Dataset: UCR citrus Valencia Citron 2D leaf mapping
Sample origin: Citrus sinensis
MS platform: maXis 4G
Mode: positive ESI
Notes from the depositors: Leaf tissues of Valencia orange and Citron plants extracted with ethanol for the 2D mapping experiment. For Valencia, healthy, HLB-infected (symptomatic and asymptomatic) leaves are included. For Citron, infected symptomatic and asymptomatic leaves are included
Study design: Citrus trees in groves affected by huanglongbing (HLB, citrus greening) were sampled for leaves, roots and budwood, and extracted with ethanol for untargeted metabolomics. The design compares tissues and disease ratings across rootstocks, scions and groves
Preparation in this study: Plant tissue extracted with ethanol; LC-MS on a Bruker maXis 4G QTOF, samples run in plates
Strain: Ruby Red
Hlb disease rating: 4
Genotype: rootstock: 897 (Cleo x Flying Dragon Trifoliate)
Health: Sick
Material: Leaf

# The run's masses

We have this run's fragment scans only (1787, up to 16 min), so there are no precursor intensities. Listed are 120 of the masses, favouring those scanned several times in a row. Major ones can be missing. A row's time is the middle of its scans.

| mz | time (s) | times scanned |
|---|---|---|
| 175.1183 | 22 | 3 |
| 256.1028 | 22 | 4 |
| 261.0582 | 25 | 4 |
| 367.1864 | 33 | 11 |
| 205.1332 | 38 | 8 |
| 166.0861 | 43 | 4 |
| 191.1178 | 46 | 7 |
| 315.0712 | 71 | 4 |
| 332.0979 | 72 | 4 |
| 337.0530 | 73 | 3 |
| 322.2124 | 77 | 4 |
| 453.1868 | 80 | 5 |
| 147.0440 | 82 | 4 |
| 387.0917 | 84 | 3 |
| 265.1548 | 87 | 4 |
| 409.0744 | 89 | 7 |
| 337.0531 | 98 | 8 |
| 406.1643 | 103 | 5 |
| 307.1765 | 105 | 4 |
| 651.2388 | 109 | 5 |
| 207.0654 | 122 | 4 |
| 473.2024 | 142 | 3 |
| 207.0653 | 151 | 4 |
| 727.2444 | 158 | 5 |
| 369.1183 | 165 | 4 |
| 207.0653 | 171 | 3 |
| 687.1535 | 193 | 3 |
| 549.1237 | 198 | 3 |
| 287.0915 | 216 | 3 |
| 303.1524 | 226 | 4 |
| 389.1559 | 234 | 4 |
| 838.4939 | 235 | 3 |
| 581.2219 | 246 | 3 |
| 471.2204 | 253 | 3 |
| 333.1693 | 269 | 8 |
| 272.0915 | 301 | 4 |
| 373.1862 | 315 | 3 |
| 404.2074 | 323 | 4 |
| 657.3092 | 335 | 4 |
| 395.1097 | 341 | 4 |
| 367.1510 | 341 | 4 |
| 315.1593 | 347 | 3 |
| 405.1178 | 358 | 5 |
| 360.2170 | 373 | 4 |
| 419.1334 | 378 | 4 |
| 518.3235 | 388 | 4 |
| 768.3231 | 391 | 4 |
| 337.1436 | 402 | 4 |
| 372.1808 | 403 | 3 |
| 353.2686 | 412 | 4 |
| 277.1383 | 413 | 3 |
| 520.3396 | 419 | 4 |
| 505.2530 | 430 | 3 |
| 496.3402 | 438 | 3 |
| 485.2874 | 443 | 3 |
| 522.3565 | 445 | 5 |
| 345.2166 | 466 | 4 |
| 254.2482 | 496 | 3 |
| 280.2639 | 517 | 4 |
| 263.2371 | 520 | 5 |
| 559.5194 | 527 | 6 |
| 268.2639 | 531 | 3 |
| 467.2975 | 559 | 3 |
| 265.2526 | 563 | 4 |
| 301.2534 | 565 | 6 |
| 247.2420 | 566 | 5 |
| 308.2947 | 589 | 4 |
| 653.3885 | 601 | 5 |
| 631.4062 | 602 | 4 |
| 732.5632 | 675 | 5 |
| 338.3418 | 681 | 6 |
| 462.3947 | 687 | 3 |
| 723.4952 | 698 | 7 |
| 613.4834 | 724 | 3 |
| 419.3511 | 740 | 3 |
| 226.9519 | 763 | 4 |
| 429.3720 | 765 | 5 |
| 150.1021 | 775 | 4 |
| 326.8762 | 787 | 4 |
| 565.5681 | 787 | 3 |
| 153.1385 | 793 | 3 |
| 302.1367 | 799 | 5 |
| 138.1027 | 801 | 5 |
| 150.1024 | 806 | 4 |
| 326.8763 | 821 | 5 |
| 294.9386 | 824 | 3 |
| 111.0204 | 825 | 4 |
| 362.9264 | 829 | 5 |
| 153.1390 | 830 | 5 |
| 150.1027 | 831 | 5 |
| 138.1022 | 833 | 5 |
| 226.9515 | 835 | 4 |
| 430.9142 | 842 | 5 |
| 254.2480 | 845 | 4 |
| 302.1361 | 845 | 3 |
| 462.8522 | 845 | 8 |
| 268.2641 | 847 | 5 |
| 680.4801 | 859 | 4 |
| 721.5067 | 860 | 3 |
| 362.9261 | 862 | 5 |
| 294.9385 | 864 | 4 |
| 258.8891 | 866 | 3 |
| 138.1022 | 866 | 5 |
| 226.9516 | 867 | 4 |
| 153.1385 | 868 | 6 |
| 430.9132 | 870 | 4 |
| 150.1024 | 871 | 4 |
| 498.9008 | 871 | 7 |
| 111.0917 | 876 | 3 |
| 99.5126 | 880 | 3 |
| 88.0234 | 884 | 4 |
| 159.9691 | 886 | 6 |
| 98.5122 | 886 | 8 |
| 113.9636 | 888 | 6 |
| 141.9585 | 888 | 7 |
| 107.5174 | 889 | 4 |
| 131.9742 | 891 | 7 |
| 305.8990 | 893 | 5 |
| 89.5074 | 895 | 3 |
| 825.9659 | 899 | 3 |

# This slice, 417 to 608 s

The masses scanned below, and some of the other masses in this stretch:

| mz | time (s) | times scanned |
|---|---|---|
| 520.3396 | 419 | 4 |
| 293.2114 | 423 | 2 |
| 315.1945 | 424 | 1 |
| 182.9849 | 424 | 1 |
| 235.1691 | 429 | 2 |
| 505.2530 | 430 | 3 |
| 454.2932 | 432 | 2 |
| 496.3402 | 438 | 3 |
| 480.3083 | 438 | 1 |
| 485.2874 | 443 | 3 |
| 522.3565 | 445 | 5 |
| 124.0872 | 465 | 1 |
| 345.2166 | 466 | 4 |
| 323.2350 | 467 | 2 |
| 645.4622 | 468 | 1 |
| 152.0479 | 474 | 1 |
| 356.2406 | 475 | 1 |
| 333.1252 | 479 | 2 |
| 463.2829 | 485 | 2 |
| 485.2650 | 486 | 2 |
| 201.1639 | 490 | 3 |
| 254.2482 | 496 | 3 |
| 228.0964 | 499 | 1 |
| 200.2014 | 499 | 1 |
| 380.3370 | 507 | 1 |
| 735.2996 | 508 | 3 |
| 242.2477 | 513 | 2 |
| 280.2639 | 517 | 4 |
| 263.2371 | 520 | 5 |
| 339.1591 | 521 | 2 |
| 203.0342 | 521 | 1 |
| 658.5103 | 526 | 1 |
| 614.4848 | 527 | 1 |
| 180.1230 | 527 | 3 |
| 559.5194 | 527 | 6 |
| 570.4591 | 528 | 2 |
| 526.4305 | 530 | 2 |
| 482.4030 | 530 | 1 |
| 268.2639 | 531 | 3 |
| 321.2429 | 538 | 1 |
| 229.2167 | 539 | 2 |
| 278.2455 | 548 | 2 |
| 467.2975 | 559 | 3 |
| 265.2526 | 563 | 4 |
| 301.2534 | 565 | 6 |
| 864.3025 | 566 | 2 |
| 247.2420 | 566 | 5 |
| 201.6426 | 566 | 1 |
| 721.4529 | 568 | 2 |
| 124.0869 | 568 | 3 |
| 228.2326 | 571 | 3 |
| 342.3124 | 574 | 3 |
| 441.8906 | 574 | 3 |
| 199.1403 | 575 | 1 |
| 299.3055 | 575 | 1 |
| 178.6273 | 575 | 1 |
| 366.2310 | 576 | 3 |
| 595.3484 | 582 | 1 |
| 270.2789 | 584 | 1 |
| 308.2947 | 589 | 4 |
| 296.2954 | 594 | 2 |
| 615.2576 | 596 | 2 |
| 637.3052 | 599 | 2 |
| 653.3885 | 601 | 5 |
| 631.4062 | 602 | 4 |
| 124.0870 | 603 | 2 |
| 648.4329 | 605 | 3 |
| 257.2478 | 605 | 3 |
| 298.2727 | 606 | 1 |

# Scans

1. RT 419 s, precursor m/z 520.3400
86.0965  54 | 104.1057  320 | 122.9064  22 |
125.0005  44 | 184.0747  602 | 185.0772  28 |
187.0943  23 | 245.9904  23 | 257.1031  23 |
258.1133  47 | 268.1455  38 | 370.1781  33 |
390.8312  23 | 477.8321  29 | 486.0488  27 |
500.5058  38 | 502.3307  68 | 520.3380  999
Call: Lipid: LPC 18:2 (C26H50NO7P, [M+H]+). Double-bond position and branching are not determined.
Peak assignments: 86.0965 = C5H12N+ | 125.0005 = C2H6O4P+ | 258.1133 = C15H16NO3+ | 502.3307 = C26H49NO6P+ loss of H2O | 520.3380 = precursor

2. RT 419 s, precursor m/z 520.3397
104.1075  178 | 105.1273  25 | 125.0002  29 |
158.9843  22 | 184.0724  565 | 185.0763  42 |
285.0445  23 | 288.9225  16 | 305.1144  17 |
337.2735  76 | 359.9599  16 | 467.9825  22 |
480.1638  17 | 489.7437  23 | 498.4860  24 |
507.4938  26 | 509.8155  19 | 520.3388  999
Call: LPC 18:2, C26H50NO7P, [M+H]+; lysophosphatidylcholine by its class-specific fragments. The chain is known only by its carbons and double bonds.
Peak assignments: 104.1075 = C5H14NO+ | 125.0002 = C2H6O4P+ | 337.2735 = C21H37O3+ | 520.3388 = precursor

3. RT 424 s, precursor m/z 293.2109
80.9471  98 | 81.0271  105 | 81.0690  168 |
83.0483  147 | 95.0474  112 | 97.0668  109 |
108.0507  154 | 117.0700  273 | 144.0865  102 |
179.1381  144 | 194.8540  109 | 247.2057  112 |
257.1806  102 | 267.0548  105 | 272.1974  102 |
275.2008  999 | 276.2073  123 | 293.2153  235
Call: The ion is C18H29O3+.
Peak assignments: 81.0690 = C6H9+ | 83.0483 = C5H7O+ | 117.0700 = C9H9+ | 247.2057 = C17H27O+ loss of CH2O2 | 275.2008 = C18H27O2+ loss of H2O

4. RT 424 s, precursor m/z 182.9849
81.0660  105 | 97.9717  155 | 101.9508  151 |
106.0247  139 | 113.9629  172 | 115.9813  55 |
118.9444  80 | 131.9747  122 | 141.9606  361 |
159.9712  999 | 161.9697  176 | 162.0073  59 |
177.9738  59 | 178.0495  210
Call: Likely inorganic or metal-containing ion.

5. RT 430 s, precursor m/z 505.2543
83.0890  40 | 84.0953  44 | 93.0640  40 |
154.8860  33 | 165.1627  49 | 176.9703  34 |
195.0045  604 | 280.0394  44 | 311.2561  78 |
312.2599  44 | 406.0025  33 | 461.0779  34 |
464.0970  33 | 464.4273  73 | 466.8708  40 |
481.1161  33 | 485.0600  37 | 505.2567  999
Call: Probably LPG 16:1, C22H43O9P, as [M+Na]+. A better scan would help confirm this.
Peak assignments: 311.2561 = C17H36NaO3+ | 505.2567 = precursor

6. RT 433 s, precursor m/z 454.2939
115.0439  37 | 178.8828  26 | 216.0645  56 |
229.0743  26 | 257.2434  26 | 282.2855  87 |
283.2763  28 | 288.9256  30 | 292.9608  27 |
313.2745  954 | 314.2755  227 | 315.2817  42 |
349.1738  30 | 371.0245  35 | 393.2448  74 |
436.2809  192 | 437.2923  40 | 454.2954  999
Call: lysophosphatidylethanolamine; LPE 16:0; C21H44NO7P; [M+H]+. Branching and the place of the chain on the backbone are not determined.
Peak assignments: 313.2745 = C19H37O3+ | 454.2954 = precursor

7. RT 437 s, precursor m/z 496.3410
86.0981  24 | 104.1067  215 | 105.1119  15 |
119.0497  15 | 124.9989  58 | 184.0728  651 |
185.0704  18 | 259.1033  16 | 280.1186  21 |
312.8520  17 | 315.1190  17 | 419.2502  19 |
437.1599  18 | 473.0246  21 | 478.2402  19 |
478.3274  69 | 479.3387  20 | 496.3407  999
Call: Lipid: LPC 16:0 (C24H50NO7P, [M+H]+). The spectrum gives chain length, not branching or attachment site.
Peak assignments: 104.1067 = C5H14NO+ | 184.0728 = C5H15NO4P+ | 496.3407 = precursor

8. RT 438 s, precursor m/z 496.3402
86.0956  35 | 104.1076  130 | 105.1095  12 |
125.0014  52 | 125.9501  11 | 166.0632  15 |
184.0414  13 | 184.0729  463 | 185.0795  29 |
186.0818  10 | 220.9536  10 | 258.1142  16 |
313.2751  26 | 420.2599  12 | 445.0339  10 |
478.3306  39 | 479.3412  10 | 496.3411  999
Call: [M+H]+ of LPC 16:0, C24H50NO7P (rule-based lipid annotation). The spectrum gives chain length, not branching or attachment site.
Peak assignments: 86.0956 = C5H12N+ | 104.1076 = C5H14NO+ | 184.0729 = C5H15NO4P+ | 313.2751 = C19H37O3+ | 478.3306 = C24H49NO6P+ loss of H2O | 496.3411 = precursor

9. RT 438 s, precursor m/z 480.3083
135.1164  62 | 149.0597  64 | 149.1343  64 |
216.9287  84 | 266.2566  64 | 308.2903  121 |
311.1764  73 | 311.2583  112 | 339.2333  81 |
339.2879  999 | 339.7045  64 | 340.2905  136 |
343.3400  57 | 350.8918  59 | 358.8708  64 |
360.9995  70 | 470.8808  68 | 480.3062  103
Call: Lipid: LPE 18:1 (C23H46NO7P, [M+H]+). The chain is known only by its carbons and double bonds.
Peak assignments: 135.1164 = C10H15+ | 149.0597 = C9H9O2+ | 311.2583 = C19H35O3+ | 480.3062 = precursor

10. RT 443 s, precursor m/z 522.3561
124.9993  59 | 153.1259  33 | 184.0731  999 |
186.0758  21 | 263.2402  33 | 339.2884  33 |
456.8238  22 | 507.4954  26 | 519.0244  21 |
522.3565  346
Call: The ion is C26H53NO7P+.
Peak assignments: 124.9993 = C2H6O4P+ | 184.0731 = C5H15NO4P+ | 522.3565 = precursor

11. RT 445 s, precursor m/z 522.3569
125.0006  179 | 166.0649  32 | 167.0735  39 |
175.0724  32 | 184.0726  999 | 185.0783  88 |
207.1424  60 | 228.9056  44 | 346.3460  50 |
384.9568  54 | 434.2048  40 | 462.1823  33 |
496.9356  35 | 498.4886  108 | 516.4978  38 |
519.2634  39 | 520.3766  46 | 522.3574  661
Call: The ion is C26H53NO7P+.
Peak assignments: 125.0006 = C2H6O4P+ | 184.0726 = C5H15NO4P+ | 346.3460 = C24H44N+ | 522.3574 = precursor

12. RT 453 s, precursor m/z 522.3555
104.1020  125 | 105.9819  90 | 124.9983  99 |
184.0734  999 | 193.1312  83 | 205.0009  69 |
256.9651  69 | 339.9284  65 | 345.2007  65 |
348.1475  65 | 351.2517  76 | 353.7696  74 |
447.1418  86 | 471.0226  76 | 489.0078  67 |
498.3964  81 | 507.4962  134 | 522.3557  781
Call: The ion is C26H53NO7P+.
Peak assignments: 184.0734 = C5H15NO4P+ | 522.3557 = precursor

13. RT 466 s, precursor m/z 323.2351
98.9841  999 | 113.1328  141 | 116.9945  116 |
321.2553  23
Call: [M+H]+ of C16H35O4P; best candidate, uncertain: Bis(2-ethylhexyl) phosphate, CCCCC(CC)COP(=O)(O)OCC(CC)CCCC. Class: Organic phosphoric acids and derivatives.
Peak assignments: 98.9841 = H4O4P+ | 113.1328 = C8H17+
Possible structures for C16H35O4P [M+H]+ (probability): Bis(2-ethylhexyl) phosphate, CCCCC(CC)COP(=O)(O)OCC(CC)CCCC 0.62 | not listed 0.38

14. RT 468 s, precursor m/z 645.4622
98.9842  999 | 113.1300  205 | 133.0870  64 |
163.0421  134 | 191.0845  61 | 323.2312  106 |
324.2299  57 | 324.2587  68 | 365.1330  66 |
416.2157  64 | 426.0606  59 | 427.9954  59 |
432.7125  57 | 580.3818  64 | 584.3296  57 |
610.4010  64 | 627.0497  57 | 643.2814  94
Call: Comes out with scan 13, and together they fit one molecule, C16H35O4P, as [M+H]+ there and [2M+H]+ here. So this ion is probably C32H71O8P2+.
Peak assignments: 98.9842 = H4O4P+

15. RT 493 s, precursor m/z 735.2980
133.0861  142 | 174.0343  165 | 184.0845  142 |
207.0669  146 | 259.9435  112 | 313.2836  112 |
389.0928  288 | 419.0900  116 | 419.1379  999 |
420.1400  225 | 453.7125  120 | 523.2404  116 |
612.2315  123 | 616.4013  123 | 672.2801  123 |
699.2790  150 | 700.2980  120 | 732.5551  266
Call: Losses from the precursor: 2 H2O to 699.2790. By mass alone: 133.0861 C6H13O3+. No formula scored well. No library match.

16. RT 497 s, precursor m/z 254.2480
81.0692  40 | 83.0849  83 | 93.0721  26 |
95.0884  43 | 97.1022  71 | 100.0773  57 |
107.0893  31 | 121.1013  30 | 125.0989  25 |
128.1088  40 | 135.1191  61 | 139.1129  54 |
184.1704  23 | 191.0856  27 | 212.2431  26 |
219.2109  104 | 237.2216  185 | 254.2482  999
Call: Probably FA 16:1 amide, C16H31NO, as [M+H]+.
Peak assignments: 81.0692 = C6H9+ | 83.0849 = C6H11+ | 97.1022 = C7H13+ | 121.1013 = C9H13+ | 184.1704 = C11H22NO+ loss of C5H10 | 219.2109 = C16H27+ loss of H2O + NH3 | 237.2216 = C16H29O+ loss of NH3 | 254.2482 = precursor

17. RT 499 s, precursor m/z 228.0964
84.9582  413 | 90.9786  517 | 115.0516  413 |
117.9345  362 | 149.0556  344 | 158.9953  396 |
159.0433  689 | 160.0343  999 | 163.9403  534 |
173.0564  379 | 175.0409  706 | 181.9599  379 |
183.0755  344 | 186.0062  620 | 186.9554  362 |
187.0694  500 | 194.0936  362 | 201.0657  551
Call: Losses from the precursor: CH3NO to 183.0755, C5H8 to 160.0343. No formula scored well. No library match.

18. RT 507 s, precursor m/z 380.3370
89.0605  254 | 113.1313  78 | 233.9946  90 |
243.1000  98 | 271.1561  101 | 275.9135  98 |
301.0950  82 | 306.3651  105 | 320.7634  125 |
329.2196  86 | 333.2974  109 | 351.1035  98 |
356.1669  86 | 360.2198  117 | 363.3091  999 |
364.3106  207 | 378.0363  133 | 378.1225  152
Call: Best ion formula, uncertain: C20H46NO5+.

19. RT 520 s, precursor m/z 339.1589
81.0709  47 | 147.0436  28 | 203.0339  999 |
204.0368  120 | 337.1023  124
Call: Likely formula C21H22O4 ([M+H]+, ion C21H23O4+). A better scan would help confirm this.
Peak assignments: 81.0709 = C6H9+ | 203.0339 = C11H7O4+
Possible structures for C21H22O4 [M+H]+ (probability): Bergamottin, CC(C)=CCCC(C)=CCOc1c2ccoc2cc2oc(=O)ccc12 0.21 | C=CC(C)(CCC=C(C)C)Oc1c2ccoc2cc2oc(=O)ccc12 0.10 | CC(C)=CCCC(C)=CCOc1cc(=O)oc2cc3occc3cc12 0.09 | 8-geranyloxypsoralen, CC(C)=CCCC(C)=CCOc1c2occc2cc2ccc(=O)oc12 0.06 | 4-(2,7-dimethylocta-2,6-dienoxy)furo[3,2-g]chromen-7-one, CC(C)=CCCC=C(C)COc1c2ccoc2cc2oc(=O)ccc12 0.03 | not listed 0.51

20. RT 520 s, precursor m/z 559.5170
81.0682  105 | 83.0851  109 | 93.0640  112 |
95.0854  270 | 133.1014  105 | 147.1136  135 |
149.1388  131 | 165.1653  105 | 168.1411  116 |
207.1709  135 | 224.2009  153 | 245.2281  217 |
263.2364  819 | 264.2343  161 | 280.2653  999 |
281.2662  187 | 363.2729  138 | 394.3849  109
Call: By mass alone: 133.1014 C10H13+, 95.0854 C7H11+, 83.0851 C6H11+. No formula scored well. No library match.

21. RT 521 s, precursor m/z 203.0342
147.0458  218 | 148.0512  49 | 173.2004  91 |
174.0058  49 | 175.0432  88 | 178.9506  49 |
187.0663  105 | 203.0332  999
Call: Likely formula C11H6O4 ([M+H]+, ion C11H7O4+).

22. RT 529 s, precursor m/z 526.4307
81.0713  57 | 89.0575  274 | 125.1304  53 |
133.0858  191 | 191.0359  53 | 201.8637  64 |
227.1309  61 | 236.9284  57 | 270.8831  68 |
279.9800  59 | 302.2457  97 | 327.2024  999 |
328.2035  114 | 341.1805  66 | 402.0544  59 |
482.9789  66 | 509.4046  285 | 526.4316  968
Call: Best ion formula, uncertain: C27H60NO8+. The call may need more than this one scan.
Peak assignments: 327.2024 = C14H31O8+ | 509.4046 = C27H57O8+ loss of NH3 | 526.4316 = precursor

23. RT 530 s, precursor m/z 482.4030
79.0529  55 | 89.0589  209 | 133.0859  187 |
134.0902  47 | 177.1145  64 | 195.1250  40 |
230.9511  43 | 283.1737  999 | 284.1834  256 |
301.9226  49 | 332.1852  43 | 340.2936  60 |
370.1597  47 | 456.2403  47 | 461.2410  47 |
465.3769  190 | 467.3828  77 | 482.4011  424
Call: Losses from the precursor: NH3 to 465.3769. By mass alone: 133.0859 C6H13O3+. Possible markers: 133.0859 (polyethylene glycol unit). No formula scored well. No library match.

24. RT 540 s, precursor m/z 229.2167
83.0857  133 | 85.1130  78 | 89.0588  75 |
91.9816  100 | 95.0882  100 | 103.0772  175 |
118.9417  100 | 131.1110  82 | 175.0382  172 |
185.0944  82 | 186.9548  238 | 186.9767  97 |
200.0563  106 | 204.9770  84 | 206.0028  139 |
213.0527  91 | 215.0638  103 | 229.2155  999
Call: The ion is C14H29O2+. A better scan would help confirm this.

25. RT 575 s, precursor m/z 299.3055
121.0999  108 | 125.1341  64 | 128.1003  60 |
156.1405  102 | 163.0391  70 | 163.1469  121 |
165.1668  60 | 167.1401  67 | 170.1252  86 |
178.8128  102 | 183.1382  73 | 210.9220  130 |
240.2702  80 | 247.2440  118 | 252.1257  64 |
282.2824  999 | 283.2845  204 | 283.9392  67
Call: Likely formula C18H38N2O ([M+H]+, ion C18H39N2O+).

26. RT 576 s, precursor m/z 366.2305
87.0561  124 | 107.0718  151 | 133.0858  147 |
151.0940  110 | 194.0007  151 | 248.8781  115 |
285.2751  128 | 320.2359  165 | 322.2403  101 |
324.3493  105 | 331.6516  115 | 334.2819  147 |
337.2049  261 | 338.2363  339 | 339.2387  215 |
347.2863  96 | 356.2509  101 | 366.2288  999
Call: Losses from the precursor: CO to 338.2363, CO2 to 322.2403. By mass alone: 133.0858 C6H13O3+. Possible markers: 133.0858 (polyethylene glycol unit). No formula scored well. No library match.

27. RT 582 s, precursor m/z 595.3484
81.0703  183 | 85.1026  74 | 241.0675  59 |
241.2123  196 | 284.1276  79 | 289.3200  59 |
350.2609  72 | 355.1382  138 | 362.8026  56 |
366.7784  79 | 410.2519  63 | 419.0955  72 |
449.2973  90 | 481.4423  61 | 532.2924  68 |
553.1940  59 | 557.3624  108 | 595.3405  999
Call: By mass alone: 81.0703 C6H9+. No formula scored well. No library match.

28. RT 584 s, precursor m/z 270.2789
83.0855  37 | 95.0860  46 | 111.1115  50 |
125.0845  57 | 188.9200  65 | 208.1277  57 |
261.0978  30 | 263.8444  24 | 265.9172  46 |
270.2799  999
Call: The ion is C17H36NO+. A better scan would help confirm this.

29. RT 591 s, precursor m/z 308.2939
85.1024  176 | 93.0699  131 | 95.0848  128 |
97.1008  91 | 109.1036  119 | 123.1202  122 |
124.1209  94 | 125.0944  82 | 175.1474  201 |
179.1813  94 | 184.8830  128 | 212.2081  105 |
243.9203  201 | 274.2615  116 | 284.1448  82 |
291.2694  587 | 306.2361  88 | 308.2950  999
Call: Best ion formula, uncertain: C20H38NO+. A better scan would help confirm this.

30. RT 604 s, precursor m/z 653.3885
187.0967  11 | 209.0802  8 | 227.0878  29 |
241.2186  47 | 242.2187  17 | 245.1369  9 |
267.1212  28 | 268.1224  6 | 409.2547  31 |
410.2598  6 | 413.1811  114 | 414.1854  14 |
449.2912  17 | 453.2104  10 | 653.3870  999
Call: Likely formula C33H58O11 ([M+Na]+, ion C33H58NaO11+).
Peak assignments: 187.0967 = C9H15O4+ | 209.0802 = C11H13O4+ | 245.1369 = C10H22NaO5+ | 267.1212 = C12H20NaO5+ | 413.1811 = C20H29O9+ | 449.2912 = C26H41O6+ | 453.2104 = C21H34NaO9+ | 653.3870 = precursor

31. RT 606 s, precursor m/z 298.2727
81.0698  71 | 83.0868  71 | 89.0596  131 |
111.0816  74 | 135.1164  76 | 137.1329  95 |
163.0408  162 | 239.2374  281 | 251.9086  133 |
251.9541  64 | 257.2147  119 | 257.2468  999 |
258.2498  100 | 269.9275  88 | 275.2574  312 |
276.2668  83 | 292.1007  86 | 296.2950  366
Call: By mass alone: 137.1329 C10H17+, 89.0596 C4H9O2+, 81.0698 C6H9+. No formula scored well. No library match.

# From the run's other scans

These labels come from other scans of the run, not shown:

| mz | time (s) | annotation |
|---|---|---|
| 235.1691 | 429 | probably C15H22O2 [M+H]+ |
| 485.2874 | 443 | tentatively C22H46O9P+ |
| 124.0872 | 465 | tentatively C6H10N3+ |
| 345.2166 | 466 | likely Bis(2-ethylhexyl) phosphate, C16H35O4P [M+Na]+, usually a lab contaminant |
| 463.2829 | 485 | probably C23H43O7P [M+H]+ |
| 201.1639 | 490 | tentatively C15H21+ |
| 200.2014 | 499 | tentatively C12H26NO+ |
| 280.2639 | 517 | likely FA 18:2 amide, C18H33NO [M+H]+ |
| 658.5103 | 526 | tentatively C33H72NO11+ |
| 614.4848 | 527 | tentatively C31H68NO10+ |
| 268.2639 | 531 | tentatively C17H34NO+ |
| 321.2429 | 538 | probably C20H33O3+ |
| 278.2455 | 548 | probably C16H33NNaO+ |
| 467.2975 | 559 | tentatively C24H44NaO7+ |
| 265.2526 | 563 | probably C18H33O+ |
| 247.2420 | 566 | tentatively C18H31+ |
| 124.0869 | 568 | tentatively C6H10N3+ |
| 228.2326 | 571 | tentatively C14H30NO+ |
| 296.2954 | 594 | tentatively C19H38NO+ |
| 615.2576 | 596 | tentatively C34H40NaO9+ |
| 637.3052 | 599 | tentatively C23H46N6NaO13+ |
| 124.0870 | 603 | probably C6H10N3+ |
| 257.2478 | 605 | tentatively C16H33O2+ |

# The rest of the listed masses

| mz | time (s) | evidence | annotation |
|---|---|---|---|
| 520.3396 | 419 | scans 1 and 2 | LPC 18:2, C26H50NO7P [M+H]+ |
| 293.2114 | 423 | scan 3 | C18H29O3+ |
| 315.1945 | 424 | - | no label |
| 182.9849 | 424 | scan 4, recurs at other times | probably an inorganic or metal-containing ion (perhaps background, or a peak's tail) |
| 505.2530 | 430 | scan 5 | likely LPG 16:1, C22H43O9P [M+Na]+ |
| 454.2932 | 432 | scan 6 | LPE 16:0, C21H44NO7P [M+H]+ |
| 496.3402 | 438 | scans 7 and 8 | LPC 16:0, C24H50NO7P [M+H]+ |
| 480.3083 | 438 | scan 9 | LPE 18:1, C23H46NO7P [M+H]+ |
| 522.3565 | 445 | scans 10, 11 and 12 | C26H53NO7P+ |
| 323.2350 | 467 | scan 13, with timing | probably [M+H]+ of the molecule that gives 345.2166 (likely Bis(2-ethylhexyl) phosphate), usually a lab contaminant |
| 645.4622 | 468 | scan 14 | tentatively C32H71O8P2+ |
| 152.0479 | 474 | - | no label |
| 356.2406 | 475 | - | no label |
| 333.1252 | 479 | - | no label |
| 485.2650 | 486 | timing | probably [M+Na]+ of the molecule that gives 463.2829 (C23H43O7P) |
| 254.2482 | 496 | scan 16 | likely FA 16:1 amide, C16H31NO [M+H]+ |
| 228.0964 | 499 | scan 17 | no label |
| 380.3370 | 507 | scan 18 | tentatively C20H46NO5+ |
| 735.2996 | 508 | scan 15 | no label |
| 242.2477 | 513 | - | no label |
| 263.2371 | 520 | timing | probably [M+H-NH3]+ of the molecule that gives 280.2639 (likely FA 18:2 amide) |
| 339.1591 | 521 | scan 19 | probably C21H22O4 [M+H]+ |
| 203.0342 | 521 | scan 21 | probably C11H6O4 [M+H]+ |
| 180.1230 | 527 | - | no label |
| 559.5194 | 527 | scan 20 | no label |
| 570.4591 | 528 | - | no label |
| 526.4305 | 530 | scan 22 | tentatively C27H60NO8+ |
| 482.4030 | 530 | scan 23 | no label |
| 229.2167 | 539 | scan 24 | probably C14H29O2+ |
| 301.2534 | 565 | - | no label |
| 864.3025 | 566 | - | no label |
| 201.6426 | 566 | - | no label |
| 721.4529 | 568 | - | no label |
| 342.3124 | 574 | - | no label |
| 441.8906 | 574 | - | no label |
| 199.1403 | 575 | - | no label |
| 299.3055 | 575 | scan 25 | probably C18H38N2O [M+H]+ |
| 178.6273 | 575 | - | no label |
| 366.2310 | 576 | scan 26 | no label |
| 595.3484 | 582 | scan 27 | no label |
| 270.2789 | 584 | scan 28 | probably C17H36NO+ |
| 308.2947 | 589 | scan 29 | tentatively C20H38NO+ |
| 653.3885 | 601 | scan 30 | probably C33H58O11 [M+Na]+ |
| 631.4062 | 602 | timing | probably [M+H]+ of the molecule that gives 653.3885 (C33H58O11) |
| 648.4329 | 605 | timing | probably [M+NH4]+ of the molecule that gives 653.3885 (C33H58O11) |
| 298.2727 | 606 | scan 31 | no label |

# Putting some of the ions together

- At 466 s, 2 masses probably come from one molecule, likely Bis(2-ethylhexyl) phosphate (C16H35O4P), usually a lab contaminant: 345.2166 [M+Na]+ and 323.2350 [M+H]+.
- At 485 s, 2 masses probably come from one molecule, C23H43O7P: 463.2829 [M+H]+ and 485.2650 [M+Na]+.
- At 517 s, 2 masses probably come from one molecule, likely FA 18:2 amide (C18H33NO): 280.2639 [M+H]+ and 263.2371 [M+H-NH3]+.
- At 601 s, 3 masses probably come from one molecule, C33H58O11: 653.3885 [M+Na]+, 631.4062 [M+H]+ and 648.4329 [M+NH4]+.